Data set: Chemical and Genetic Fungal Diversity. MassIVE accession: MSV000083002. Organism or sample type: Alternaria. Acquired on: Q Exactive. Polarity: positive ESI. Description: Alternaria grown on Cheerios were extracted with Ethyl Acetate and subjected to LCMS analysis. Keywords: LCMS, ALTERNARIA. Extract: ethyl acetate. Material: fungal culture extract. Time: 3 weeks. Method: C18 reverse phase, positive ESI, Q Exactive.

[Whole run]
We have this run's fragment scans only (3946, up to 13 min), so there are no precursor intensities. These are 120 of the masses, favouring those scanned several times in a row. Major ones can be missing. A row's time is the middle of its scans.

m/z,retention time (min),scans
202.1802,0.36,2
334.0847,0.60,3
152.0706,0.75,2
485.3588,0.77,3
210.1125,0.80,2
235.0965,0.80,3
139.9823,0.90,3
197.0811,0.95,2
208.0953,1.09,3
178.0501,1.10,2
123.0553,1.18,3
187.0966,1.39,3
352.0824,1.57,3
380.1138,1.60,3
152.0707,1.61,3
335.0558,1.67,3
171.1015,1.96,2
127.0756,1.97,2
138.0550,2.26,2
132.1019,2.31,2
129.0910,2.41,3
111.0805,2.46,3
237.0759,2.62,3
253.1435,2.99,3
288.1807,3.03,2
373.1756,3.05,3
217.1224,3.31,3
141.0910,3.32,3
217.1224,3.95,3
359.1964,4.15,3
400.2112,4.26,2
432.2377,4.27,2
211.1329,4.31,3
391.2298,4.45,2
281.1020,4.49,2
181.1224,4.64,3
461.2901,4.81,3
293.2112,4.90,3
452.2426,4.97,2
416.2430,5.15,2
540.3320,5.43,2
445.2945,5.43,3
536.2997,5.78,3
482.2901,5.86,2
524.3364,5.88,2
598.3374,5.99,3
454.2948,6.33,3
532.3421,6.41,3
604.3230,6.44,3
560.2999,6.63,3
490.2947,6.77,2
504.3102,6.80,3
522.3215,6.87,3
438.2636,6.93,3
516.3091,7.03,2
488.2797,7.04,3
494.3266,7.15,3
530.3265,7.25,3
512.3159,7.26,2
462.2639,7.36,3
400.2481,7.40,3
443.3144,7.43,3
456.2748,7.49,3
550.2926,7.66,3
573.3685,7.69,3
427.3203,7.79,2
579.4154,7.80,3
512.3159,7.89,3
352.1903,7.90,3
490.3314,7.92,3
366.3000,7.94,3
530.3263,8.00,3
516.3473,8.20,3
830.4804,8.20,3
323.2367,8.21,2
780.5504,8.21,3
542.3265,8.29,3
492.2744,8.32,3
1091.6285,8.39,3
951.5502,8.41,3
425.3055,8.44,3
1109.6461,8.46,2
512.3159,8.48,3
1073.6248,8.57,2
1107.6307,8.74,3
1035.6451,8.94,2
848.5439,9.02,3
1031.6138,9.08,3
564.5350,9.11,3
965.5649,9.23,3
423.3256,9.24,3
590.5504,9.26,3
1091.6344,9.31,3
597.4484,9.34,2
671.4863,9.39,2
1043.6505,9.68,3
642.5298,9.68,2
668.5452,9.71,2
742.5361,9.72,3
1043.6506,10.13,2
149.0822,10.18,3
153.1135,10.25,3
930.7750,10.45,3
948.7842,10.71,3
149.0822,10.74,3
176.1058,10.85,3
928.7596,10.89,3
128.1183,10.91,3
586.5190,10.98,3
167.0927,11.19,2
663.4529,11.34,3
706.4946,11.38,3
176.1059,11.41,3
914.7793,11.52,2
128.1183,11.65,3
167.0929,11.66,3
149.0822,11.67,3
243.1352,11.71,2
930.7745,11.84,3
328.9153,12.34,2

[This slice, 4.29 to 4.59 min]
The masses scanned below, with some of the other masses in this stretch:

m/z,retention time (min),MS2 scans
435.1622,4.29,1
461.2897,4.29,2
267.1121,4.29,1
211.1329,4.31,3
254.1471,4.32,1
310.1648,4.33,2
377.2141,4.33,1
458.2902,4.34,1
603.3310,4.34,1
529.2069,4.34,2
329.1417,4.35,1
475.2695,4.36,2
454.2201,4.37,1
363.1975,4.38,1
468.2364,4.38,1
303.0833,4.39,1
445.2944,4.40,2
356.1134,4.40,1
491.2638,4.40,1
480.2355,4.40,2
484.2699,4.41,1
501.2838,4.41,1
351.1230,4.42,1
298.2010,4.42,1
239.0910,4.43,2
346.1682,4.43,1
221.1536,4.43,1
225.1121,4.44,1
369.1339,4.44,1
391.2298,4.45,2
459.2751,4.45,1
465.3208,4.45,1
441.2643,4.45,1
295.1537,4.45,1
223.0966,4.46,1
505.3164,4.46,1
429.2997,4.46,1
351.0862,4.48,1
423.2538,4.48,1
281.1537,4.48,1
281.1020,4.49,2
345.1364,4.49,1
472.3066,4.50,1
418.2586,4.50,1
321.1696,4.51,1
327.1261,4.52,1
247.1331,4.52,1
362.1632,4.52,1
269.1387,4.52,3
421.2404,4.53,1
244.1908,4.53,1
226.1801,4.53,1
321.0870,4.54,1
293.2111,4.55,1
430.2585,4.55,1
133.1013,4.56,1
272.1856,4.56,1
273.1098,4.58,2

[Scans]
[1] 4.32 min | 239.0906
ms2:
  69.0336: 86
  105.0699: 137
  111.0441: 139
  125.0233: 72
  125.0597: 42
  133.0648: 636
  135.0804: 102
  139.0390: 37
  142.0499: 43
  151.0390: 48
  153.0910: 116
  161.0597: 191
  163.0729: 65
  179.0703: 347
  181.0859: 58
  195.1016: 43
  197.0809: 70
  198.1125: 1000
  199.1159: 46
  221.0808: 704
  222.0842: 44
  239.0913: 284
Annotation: Ion C12H15O5+, likely [M+H]+ of C12H14O5; structure open. This scan alone may not settle the call.
Assigned peaks: 239.0913 precursor; 221.0808 C12H13O4+ loss of H2O; 197.0809 C10H13O4+ loss of C2H2O; 195.1016 C11H15O3+ loss of CO2; 181.0859 C10H13O3+ loss of C2H2O2; 179.0703 C10H11O3+ loss of C2H4O2; 161.0597 C10H9O2+ loss of C2H6O3; 153.0910 C9H13O2+ loss of C3H2O3; 151.0390 C8H7O3+ loss of C4H8O2; 135.0804 C9H11O+ loss of C3H4O4; 133.0648 C9H9O+ loss of C3H6O4; 125.0597 C7H9O2+ loss of C5H6O3; 125.0233 C6H5O3+ loss of C6H10O2; 111.0441 C6H7O2+ loss of C6H8O3; 105.0699 C8H9+ loss of C4H6O5; 69.0336 C4H5O+ loss of C8H10O4

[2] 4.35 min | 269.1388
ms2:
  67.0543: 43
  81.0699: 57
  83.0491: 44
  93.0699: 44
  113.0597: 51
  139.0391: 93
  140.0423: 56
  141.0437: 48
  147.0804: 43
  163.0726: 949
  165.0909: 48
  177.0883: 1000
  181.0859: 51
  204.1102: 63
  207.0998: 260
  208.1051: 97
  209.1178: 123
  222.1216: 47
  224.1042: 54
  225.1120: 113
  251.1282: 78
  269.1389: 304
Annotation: Composition C14H21O5+; not identified further. This scan alone may not settle the call. Much of the strong signal is not assigned to this ion.

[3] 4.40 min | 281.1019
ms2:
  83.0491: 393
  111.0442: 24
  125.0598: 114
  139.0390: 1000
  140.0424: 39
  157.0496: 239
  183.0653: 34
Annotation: Ion C14H17O6+, likely [M+H]+ of C14H16O6; structure open.
Assigned peaks: 157.0496 C7H9O4+ loss of C7H8O2; 139.0390 C7H7O3+ loss of C7H10O3; 125.0598 C7H9O2+ loss of C7H8O4; 83.0491 C5H7O+ loss of C9H10O5

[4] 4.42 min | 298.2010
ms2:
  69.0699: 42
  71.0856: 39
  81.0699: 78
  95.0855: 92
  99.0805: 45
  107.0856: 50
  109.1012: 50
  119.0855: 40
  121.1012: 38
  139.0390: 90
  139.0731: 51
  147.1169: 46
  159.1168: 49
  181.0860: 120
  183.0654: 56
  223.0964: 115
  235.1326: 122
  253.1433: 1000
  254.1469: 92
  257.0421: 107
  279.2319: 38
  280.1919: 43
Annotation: Ion C16H28NO4+, likely [M+NH4]+ of C16H24O4; structure open.
Assigned peaks: 253.1433 C14H21O4+ loss of C2H7N; 235.1326 C14H19O3+; 183.0654 C9H11O4+ loss of C7H17N; 181.0860 C10H13O3+ loss of C6H15NO; 159.1168 C12H15+; 139.0390 C7H7O3+ loss of C9H21NO; 109.1012 C8H13+ loss of C8H15NO4; 107.0856 C8H11+ loss of C8H17NO4; 99.0805 C6H11O+ loss of C10H17NO3; 95.0855 C7H11+; 81.0699 C6H9+; 69.0699 C5H9+

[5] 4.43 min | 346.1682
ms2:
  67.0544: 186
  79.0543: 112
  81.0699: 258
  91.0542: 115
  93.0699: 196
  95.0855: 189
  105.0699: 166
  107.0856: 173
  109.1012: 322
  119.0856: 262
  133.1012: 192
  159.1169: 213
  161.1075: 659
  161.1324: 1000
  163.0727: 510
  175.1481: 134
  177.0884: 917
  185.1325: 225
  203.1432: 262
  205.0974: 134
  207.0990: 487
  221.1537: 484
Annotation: Fragments with one fitting formula: 161.1324 C12H17+, 161.1075 C10H13N2+, 159.1169 C12H15+, 119.0856 C9H11+, 109.1012 C8H13+, 107.0856 C8H11+, 105.0699 C8H9+, 95.0855 C7H11+, 93.0699 C7H9+, 91.0542 C7H7+, 81.0699 C6H9+, 79.0543 C6H7+, 67.0544 C5H7+.

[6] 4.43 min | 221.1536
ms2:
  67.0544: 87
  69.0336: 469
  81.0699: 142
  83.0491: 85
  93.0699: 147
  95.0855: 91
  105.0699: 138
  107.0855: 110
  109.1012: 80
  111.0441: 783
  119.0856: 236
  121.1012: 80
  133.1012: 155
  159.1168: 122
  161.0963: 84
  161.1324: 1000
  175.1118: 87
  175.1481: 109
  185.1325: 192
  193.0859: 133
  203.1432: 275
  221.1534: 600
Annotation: Composition C14H21O2+; not identified further.
Assigned peaks: 221.1534 precursor; 203.1432 C14H19O+ loss of H2O; 185.1325 C14H17+ loss of 2 H2O; 175.1481 C13H19+ loss of CH2O2; 175.1118 C12H15O+ loss of C2H6O; 161.1324 C12H17+ loss of C2H4O2; 161.0963 C11H13O+ loss of C3H8O; 159.1168 C12H15+ loss of C2H6O2; 119.0856 C9H11+ loss of C5H10O2; 111.0441 C6H7O2+ loss of C8H14; 109.1012 C8H13+ loss of C6H8O2; 107.0855 C8H11+ loss of C6H10O2; 105.0699 C8H9+ loss of C6H12O2; 95.0855 C7H11+ loss of C7H10O2; 93.0699 C7H9+ loss of C7H12O2; 83.0491 C5H7O+ loss of C9H14O; 81.0699 C6H9+ loss of C8H12O2; 69.0336 C4H5O+ loss of C10H16O; 67.0544 C5H7+ loss of C9H14O2

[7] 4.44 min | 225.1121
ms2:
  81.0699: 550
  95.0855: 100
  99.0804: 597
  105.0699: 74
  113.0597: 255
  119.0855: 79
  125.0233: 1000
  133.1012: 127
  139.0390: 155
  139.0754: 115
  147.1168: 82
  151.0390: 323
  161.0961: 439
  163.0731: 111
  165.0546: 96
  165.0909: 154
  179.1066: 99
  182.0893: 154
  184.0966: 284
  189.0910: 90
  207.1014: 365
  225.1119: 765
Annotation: Composition C12H17O4+; not identified further.
Assigned peaks: 225.1119 precursor; 207.1014 C12H15O3+ loss of H2O; 189.0910 C12H13O2+ loss of 2 H2O; 179.1066 C11H15O2+ loss of CH2O2; 165.0909 C10H13O2+ loss of C2H4O2; 165.0546 C9H9O3+ loss of C3H8O; 161.0961 C11H13O+ loss of CH2O2 + H2O; 151.0390 C8H7O3+ loss of C4H10O; 139.0754 C8H11O2+ loss of C4H6O2; 139.0390 C7H7O3+ loss of C5H10O; 125.0233 C6H5O3+ loss of C6H12O; 119.0855 C9H11+ loss of C3H6O4; 113.0597 C6H9O2+ loss of C6H8O2; 105.0699 C8H9+ loss of C4H8O4; 99.0804 C6H11O+ loss of C6H6O3; 95.0855 C7H11+ loss of C5H6O4; 81.0699 C6H9+ loss of C6H8O4

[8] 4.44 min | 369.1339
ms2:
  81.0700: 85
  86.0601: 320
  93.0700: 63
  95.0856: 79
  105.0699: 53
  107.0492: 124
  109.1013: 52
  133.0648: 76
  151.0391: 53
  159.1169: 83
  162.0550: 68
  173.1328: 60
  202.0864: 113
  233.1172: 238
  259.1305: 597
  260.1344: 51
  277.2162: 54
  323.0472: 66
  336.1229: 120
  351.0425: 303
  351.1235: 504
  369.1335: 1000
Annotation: Neutral losses: H2O to 351.1235. Fragments with one fitting formula: 173.1328 C13H17+, 159.1169 C12H15+, 109.1013 C8H13+, 107.0492 C7H7O+, 105.0699 C8H9+, 95.0856 C7H11+, 93.0700 C7H9+, 86.0601 C4H8NO+, 81.0700 C6H9+.

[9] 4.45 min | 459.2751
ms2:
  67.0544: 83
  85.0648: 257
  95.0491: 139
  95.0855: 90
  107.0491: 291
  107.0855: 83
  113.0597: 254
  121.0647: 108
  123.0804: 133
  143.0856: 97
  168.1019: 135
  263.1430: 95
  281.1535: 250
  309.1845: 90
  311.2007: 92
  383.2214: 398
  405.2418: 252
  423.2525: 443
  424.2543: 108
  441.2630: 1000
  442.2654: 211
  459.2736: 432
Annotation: Ion C27H39O6+, likely [M+H]+ of C27H38O6; structure open.
Assigned peaks: 459.2736 precursor; 441.2630 C27H37O5+ loss of H2O; 423.2525 C27H35O4+ loss of 2 H2O; 405.2418 C27H33O3+ loss of 3 H2O; 383.2214 C24H31O4+ loss of C3H8O2; 311.2007 C21H27O2+ loss of C6H12O4; 309.1845 C21H25O2+ loss of C6H14O4; 281.1535 C19H21O2+ loss of C8H18O4; 143.0856 C11H11+; 123.0804 C8H11O+; 121.0647 C8H9O+; 113.0597 C6H9O2+; 107.0855 C8H11+; 107.0491 C7H7O+; 95.0855 C7H11+; 95.0491 C6H7O+; 85.0648 C5H9O+; 67.0544 C5H7+

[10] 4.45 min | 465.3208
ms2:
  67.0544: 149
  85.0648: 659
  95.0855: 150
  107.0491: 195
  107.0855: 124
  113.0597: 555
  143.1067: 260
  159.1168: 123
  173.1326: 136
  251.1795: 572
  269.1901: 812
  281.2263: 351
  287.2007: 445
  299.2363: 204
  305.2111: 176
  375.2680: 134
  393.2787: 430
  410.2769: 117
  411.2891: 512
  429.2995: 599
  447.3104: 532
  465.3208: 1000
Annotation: Ion C27H45O6+, likely [M+H]+ of C27H44O6; structure open.
Assigned peaks: 465.3208 precursor; 447.3104 C27H43O5+ loss of H2O; 429.2995 C27H41O4+ loss of 2 H2O; 411.2891 C27H39O3+ loss of 3 H2O; 393.2787 C27H37O2+; 375.2680 C27H35O+; 305.2111 C19H29O3+ loss of C8H16O3; 299.2363 C21H31O+ loss of C6H14O5; 287.2007 C19H27O2+ loss of C8H18O4; 251.1795 C19H23+; 173.1326 C13H17+; 159.1168 C12H15+; 143.1067 C8H15O2+; 113.0597 C6H9O2+; 107.0855 C8H11+; 107.0491 C7H7O+; 95.0855 C7H11+; 85.0648 C5H9O+; 67.0544 C5H7+

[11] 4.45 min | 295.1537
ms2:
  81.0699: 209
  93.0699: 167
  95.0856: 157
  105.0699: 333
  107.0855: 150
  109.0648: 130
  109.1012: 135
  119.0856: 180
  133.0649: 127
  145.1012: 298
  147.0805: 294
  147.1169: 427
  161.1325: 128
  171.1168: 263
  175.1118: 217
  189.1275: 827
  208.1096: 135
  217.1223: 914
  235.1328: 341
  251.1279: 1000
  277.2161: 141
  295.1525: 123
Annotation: Ion C16H23O5+, likely [M+H]+ of C16H22O5; structure open.
Assigned peaks: 295.1525 precursor; 251.1279 C14H19O4+ loss of C2H4O; 235.1328 C14H19O3+ loss of C2H4O2; 217.1223 C14H17O2+ loss of C2H6O3; 208.1096 C12H16O3+•; 189.1275 C13H17O+ loss of C3H6O4; 175.1118 C12H15O+ loss of C4H8O4; 171.1168 C13H15+ loss of C3H8O5; 161.1325 C12H17+ loss of C4H6O5; 147.0805 C10H11O+ loss of C6H12O4; 145.1012 C11H13+ loss of C5H10O5; 133.0649 C9H9O+ loss of C7H14O4; 119.0856 C9H11+ loss of C7H12O5; 109.1012 C8H13+ loss of C8H10O5; 109.0648 C7H9O+ loss of C9H14O4; 107.0855 C8H11+ loss of C8H12O5; 105.0699 C8H9+ loss of C8H14O5; 95.0856 C7H11+; 93.0699 C7H9+; 81.0699 C6H9+

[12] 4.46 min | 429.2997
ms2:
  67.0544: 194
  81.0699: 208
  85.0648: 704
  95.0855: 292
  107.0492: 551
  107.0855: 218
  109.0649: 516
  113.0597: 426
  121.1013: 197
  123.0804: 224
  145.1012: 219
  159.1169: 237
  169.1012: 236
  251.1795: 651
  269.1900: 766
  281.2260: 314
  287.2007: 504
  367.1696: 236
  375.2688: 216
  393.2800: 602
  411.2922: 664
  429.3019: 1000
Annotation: Comes out with scan 10, and together they fit one molecule, C27H44O6, as [M+H]+ there and [M+H-2H2O]+ here. So this ion is probably C27H41O4+.
Assigned peaks: 429.3019 precursor; 393.2800 C27H37O2+ loss of 2 H2O; 375.2688 C27H35O+ loss of 3 H2O; 287.2007 C19H27O2+ loss of C8H14O2; 281.2260 C21H29+ loss of C6H12O4; 269.1900 C19H25O+ loss of C8H16O3; 251.1795 C19H23+ loss of C8H18O4; 169.1012 C13H13+; 159.1169 C12H15+; 145.1012 C11H13+; 123.0804 C8H11O+; 113.0597 C6H9O2+; 109.0649 C7H9O+; 107.0855 C8H11+; 107.0492 C7H7O+; 95.0855 C7H11+; 85.0648 C5H9O+; 81.0699 C6H9+; 67.0544 C5H7+

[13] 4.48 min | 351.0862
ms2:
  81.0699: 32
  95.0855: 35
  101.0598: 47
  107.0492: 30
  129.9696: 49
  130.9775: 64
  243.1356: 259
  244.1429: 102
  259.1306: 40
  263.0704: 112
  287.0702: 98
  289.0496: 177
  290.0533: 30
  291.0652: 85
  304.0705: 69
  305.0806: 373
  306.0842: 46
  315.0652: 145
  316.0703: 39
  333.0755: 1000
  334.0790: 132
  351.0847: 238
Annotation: Ion C20H15O6+, likely [M+H]+ of C20H14O6; structure open.
Possible structures for C20H14O6 [M+H]+ (probability): Stemphyltoxin II, O=C1CCC2(O)c3c(ccc(O)c31)-c1ccc(O)c3c1C2C1OC1C3=O: 0.15; Alteichin, O=C1CC(O)C2c3c(ccc(O)c31)-c1ccc(O)c3c1C2(O)C=CC3=O: 0.11; O=C1CCc2c3c4c(c(O)ccc4c4ccc(O)c1c24)C(=O)C(O)C3O: 0.06; something else: 0.68
Assigned peaks: 351.0847 precursor; 333.0755 C20H13O5+ loss of H2O; 315.0652 C20H11O4+ loss of 2 H2O; 305.0806 C19H13O4+ loss of CH2O2; 291.0652 C18H11O4+ loss of C2H4O2; 287.0702 C19H11O3+ loss of CH2O2 + H2O; 263.0704 C17H11O3+ loss of C3H4O3

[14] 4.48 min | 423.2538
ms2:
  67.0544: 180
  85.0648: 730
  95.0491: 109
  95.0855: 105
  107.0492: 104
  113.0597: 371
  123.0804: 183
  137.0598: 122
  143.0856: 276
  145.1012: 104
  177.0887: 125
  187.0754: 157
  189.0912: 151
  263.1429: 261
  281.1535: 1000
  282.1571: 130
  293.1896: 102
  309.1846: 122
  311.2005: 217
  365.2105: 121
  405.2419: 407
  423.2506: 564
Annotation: Comes out with scan 9, and the two masses fit one molecule, C27H38O6, as [M+H]+ there and [M+H-2H2O]+ here. The ion is then C27H35O4+.
Assigned peaks: 423.2506 precursor; 405.2419 C27H33O3+ loss of H2O; 365.2105 C24H29O3+ loss of C3H6O; 311.2005 C21H27O2+ loss of C6H8O2; 309.1846 C21H25O2+ loss of C6H10O2; 293.1896 C21H25O+ loss of C6H10O3; 281.1535 C19H21O2+ loss of C8H14O2; 263.1429 C19H19O+ loss of C8H16O3; 189.0912 C12H13O2+; 187.0754 C12H11O2+; 145.1012 C11H13+; 143.0856 C11H11+; 137.0598 C8H9O2+; 123.0804 C8H11O+; 113.0597 C6H9O2+; 107.0492 C7H7O+; 95.0855 C7H11+; 95.0491 C6H7O+; 85.0648 C5H9O+; 67.0544 C5H7+

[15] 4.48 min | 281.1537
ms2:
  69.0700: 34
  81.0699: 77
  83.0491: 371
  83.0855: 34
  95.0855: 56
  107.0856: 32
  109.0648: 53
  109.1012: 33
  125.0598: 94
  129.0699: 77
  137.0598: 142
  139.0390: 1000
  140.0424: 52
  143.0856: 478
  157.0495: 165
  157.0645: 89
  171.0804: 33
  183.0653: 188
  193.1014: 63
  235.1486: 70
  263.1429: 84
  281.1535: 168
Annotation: Tentative composition C19H21O2+. Much of the strong signal is not assigned to this ion.

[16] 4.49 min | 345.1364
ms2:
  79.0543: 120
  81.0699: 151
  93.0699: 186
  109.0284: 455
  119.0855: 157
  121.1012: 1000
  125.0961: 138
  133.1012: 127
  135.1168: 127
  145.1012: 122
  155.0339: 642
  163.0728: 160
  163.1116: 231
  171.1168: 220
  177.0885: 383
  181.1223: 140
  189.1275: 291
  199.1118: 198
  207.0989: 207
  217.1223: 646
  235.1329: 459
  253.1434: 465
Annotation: Tentative composition C16H25O6S+. Another ion of the same compound would help confirm this.
Assigned peaks: 253.1434 C14H21O4+ loss of C2H4O2S; 235.1329 C14H19O3+ loss of C2H6O3S; 217.1223 C14H17O2+; 199.1118 C14H15O+; 189.1275 C13H17O+ loss of C3H8O5S; 181.1223 C11H17O2+ loss of C5H8O4S; 171.1168 C13H15+; 163.1116 C11H15O+ loss of C5H10O5S; 155.0339 C7H7O4+ loss of C9H18O2S; 145.1012 C11H13+; 125.0961 C8H13O+; 119.0855 C9H11+; 109.0284 C6H5O2+; 93.0699 C7H9+; 81.0699 C6H9+; 79.0543 C6H7+

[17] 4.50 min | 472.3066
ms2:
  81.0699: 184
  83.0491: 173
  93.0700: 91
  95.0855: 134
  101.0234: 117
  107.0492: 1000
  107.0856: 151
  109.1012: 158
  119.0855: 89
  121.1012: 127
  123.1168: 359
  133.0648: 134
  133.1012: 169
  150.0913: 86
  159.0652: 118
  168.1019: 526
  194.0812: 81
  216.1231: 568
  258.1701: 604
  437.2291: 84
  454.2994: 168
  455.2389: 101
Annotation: Tentative composition C28H42NO5+.
Assigned peaks: 258.1701 C13H24NO4+; 216.1231 C10H18NO4+; 194.0812 C10H12NO3+; 168.1019 C9H14NO2+; 159.0652 C7H11O4+; 150.0913 C9H12NO+; 133.0648 C9H9O+; 123.1168 C9H15+; 119.0855 C9H11+; 109.1012 C8H13+; 107.0856 C8H11+; 107.0492 C7H7O+; 101.0234 C4H5O3+; 95.0855 C7H11+; 93.0700 C7H9+; 83.0491 C5H7O+; 81.0699 C6H9+

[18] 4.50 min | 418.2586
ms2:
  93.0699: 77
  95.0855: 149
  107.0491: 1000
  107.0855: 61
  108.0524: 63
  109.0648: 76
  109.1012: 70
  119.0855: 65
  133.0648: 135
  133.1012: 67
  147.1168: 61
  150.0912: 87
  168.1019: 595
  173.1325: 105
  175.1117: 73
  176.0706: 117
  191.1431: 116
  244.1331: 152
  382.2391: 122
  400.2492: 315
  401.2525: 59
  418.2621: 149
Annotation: Ion C24H36NO5+, likely [M+H]+ of C24H35NO5; structure open.
Assigned peaks: 418.2621 precursor; 400.2492 C24H34NO4+ loss of H2O; 244.1331 C15H18NO2+ loss of C9H18O3; 191.1431 C13H19O+; 176.0706 C10H10NO2+; 175.1117 C12H15O+; 173.1325 C13H17+; 168.1019 C9H14NO2+; 150.0912 C9H12NO+; 133.0648 C9H9O+; 119.0855 C9H11+; 109.1012 C8H13+; 109.0648 C7H9O+; 107.0855 C8H11+; 107.0491 C7H7O+; 95.0855 C7H11+; 93.0699 C7H9+

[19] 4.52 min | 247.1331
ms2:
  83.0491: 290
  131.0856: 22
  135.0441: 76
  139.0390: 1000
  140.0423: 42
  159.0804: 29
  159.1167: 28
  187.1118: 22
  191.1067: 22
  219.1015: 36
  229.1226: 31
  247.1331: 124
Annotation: Composition C15H19O3+; not identified further.
Assigned peaks: 247.1331 precursor; 139.0390 C7H7O3+ loss of C8H12; 135.0441 C8H7O2+ loss of C7H12O; 83.0491 C5H7O+ loss of C10H12O2

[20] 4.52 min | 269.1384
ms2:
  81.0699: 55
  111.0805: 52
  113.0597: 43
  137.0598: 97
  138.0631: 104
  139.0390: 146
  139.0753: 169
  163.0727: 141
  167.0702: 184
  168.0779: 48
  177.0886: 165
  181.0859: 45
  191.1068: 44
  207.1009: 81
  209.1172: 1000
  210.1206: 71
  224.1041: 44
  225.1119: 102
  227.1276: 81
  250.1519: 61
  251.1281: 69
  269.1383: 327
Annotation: Ion C14H21O5+, likely [M+H]+ of C14H20O5; structure open.
Assigned peaks: 269.1383 precursor; 251.1281 C14H19O4+ loss of H2O; 227.1276 C12H19O4+ loss of C2H2O; 225.1119 C12H17O4+ loss of C2H4O; 209.1172 C12H17O3+ loss of C2H4O2; 207.1009 C12H15O3+ loss of C2H6O2; 191.1068 C12H15O2+ loss of C2H6O3; 181.0859 C10H13O3+ loss of C4H8O2; 167.0702 C9H11O3+ loss of C5H10O2; 139.0753 C8H11O2+ loss of C6H10O3; 139.0390 C7H7O3+ loss of C7H14O2; 137.0598 C8H9O2+ loss of C6H12O3; 113.0597 C6H9O2+ loss of C8H12O3; 111.0805 C7H11O+ loss of C7H10O4; 81.0699 C6H9+ loss of C8H12O5

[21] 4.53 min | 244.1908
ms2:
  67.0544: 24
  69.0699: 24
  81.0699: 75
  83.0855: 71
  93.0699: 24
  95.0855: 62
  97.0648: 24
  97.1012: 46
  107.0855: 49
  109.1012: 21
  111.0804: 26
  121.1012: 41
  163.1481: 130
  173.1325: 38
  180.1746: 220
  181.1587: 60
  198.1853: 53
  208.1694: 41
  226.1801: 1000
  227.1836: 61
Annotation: Ion C13H26NO3+, likely [M+H]+ of C13H25NO3; structure open. Likely class: Fatty Acyls.
Possible structures for C13H25NO3 [M+H]+ (probability): 13-amino-13-oxotridecanoic acid, NC(=O)CCCCCCCCCCCC(=O)O (in silico): 0.21; something else: 0.79
Assigned peaks: 226.1801 C13H24NO2+ loss of H2O; 208.1694 C13H22NO+ loss of 2 H2O; 198.1853 C12H24NO+ loss of CH2O2; 181.1587 C12H21O+ loss of CH5NO2; 180.1746 C12H22N+ loss of CH2O2 + H2O; 163.1481 C12H19+; 107.0855 C8H11+; 97.1012 C7H13+ loss of C6H13NO3; 95.0855 C7H11+ loss of C6H15NO3; 83.0855 C6H11+ loss of C7H15NO3; 81.0699 C6H9+ loss of C7H17NO3

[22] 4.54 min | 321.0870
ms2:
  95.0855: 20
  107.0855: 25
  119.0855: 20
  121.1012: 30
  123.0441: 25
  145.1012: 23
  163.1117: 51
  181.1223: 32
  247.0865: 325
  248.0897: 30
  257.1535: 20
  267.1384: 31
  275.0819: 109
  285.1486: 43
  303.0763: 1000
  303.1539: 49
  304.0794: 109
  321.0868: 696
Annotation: Ion C18H13N2O4+, likely [M+H]+ of C18H12N2O4; structure open.
Assigned peaks: 321.0868 precursor; 303.0763 C18H11N2O3+ loss of H2O; 275.0819 C17H11N2O2+ loss of CH2O2; 247.0865 C16H11N2O+ loss of C2H2O3

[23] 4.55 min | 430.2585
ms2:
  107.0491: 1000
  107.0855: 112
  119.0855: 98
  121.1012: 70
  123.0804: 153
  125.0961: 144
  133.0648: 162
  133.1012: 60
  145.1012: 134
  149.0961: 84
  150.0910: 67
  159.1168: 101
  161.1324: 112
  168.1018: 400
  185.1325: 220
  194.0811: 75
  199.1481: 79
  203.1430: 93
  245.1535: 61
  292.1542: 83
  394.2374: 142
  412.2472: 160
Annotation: Composition C25H36NO5+; not identified further.
Assigned peaks: 412.2472 C25H34NO4+ loss of H2O; 394.2374 C25H32NO3+ loss of 2 H2O; 292.1542 C16H22NO4+ loss of C9H14O; 245.1535 C16H21O2+ loss of C9H15NO3; 203.1430 C14H19O+; 199.1481 C15H19+; 194.0811 C10H12NO3+; 185.1325 C14H17+; 168.1018 C9H14NO2+; 161.1324 C12H17+; 159.1168 C12H15+; 150.0910 C9H12NO+; 149.0961 C10H13O+; 145.1012 C11H13+; 133.0648 C9H9O+; 125.0961 C8H13O+; 123.0804 C8H11O+; 119.0855 C9H11+; 107.0855 C8H11+; 107.0491 C7H7O+

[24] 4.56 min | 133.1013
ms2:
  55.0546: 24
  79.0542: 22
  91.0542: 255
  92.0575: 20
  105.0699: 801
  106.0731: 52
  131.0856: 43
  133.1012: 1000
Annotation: Composition C10H13+; not identified further.
Assigned peaks: 105.0699 C8H9+ loss of C2H4; 91.0542 C7H7+ loss of C3H6

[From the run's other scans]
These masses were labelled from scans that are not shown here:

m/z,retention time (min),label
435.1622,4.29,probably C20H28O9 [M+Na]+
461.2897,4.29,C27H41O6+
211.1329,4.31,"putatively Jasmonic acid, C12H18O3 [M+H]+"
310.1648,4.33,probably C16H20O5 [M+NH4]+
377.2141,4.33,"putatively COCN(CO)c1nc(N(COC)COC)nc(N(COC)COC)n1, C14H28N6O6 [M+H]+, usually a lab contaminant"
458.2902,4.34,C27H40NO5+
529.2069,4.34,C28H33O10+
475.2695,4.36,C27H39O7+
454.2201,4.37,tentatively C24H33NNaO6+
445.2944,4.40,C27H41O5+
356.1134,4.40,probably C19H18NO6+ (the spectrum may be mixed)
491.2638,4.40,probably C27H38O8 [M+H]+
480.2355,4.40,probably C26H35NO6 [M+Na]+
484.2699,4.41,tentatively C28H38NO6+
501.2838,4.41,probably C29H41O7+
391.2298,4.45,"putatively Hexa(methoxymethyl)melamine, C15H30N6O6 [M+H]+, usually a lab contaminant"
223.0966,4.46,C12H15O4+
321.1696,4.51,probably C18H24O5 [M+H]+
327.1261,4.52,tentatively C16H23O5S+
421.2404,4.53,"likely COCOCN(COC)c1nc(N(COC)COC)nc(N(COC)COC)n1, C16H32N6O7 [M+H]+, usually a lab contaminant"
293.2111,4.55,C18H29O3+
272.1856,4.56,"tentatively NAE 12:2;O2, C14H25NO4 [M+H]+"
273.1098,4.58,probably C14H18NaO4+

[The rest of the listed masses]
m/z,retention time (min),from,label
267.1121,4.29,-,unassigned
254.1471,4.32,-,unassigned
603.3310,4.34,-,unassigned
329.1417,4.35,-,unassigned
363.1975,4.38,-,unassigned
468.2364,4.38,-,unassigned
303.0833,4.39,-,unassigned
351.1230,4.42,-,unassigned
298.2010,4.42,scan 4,probably C16H24O4 [M+NH4]+
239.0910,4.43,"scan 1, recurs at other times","probably C12H14O5 [M+H]+ (perhaps background, or a peak's tail)"
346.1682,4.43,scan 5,unassigned
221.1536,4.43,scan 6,C14H21O2+
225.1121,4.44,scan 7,C12H17O4+
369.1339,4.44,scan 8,unassigned
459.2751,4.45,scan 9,probably C27H38O6 [M+H]+
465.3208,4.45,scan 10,probably C27H44O6 [M+H]+
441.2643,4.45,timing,probably [M+H-H2O]+ of the molecule that gives 459.2751 (C27H38O6)
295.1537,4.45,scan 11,probably C16H22O5 [M+H]+
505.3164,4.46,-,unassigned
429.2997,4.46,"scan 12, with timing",probably [M+H-2H2O]+ of the molecule that gives 465.3208 (C27H44O6)
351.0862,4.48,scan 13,probably C20H14O6 [M+H]+
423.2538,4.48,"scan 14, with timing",probably [M+H-2H2O]+ of the molecule that gives 459.2751 (C27H38O6)
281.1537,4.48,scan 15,tentatively C19H21O2+ (the spectrum may be mixed)
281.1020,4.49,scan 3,probably C14H16O6 [M+H]+
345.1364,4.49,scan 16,tentatively C16H25O6S+
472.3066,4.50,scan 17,tentatively C28H42NO5+
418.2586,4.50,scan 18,probably C24H35NO5 [M+H]+
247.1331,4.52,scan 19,C15H19O3+
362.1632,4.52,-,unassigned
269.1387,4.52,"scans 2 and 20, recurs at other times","probably C14H20O5 [M+H]+ (perhaps background, or a peak's tail)"
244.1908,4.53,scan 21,probably C13H25NO3 [M+H]+
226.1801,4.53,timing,probably [M+H-H2O]+ of the molecule that gives 244.1908 (C13H25NO3)
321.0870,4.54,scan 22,probably C18H12N2O4 [M+H]+
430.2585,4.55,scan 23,C25H36NO5+
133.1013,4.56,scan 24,C10H13+

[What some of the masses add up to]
- At 4.45 min, 3 masses probably come from one molecule, C27H38O6: 459.2751 [M+H]+, 441.2643 [M+H-H2O]+ and 423.2538 [M+H-2H2O]+.
- At 4.45 min, 2 masses probably come from one molecule, C27H44O6: 465.3208 [M+H]+ and 429.2997 [M+H-2H2O]+.
- At 4.53 min, 2 masses probably come from one molecule, C13H25NO3: 244.1908 [M+H]+ and 226.1801 [M+H-H2O]+.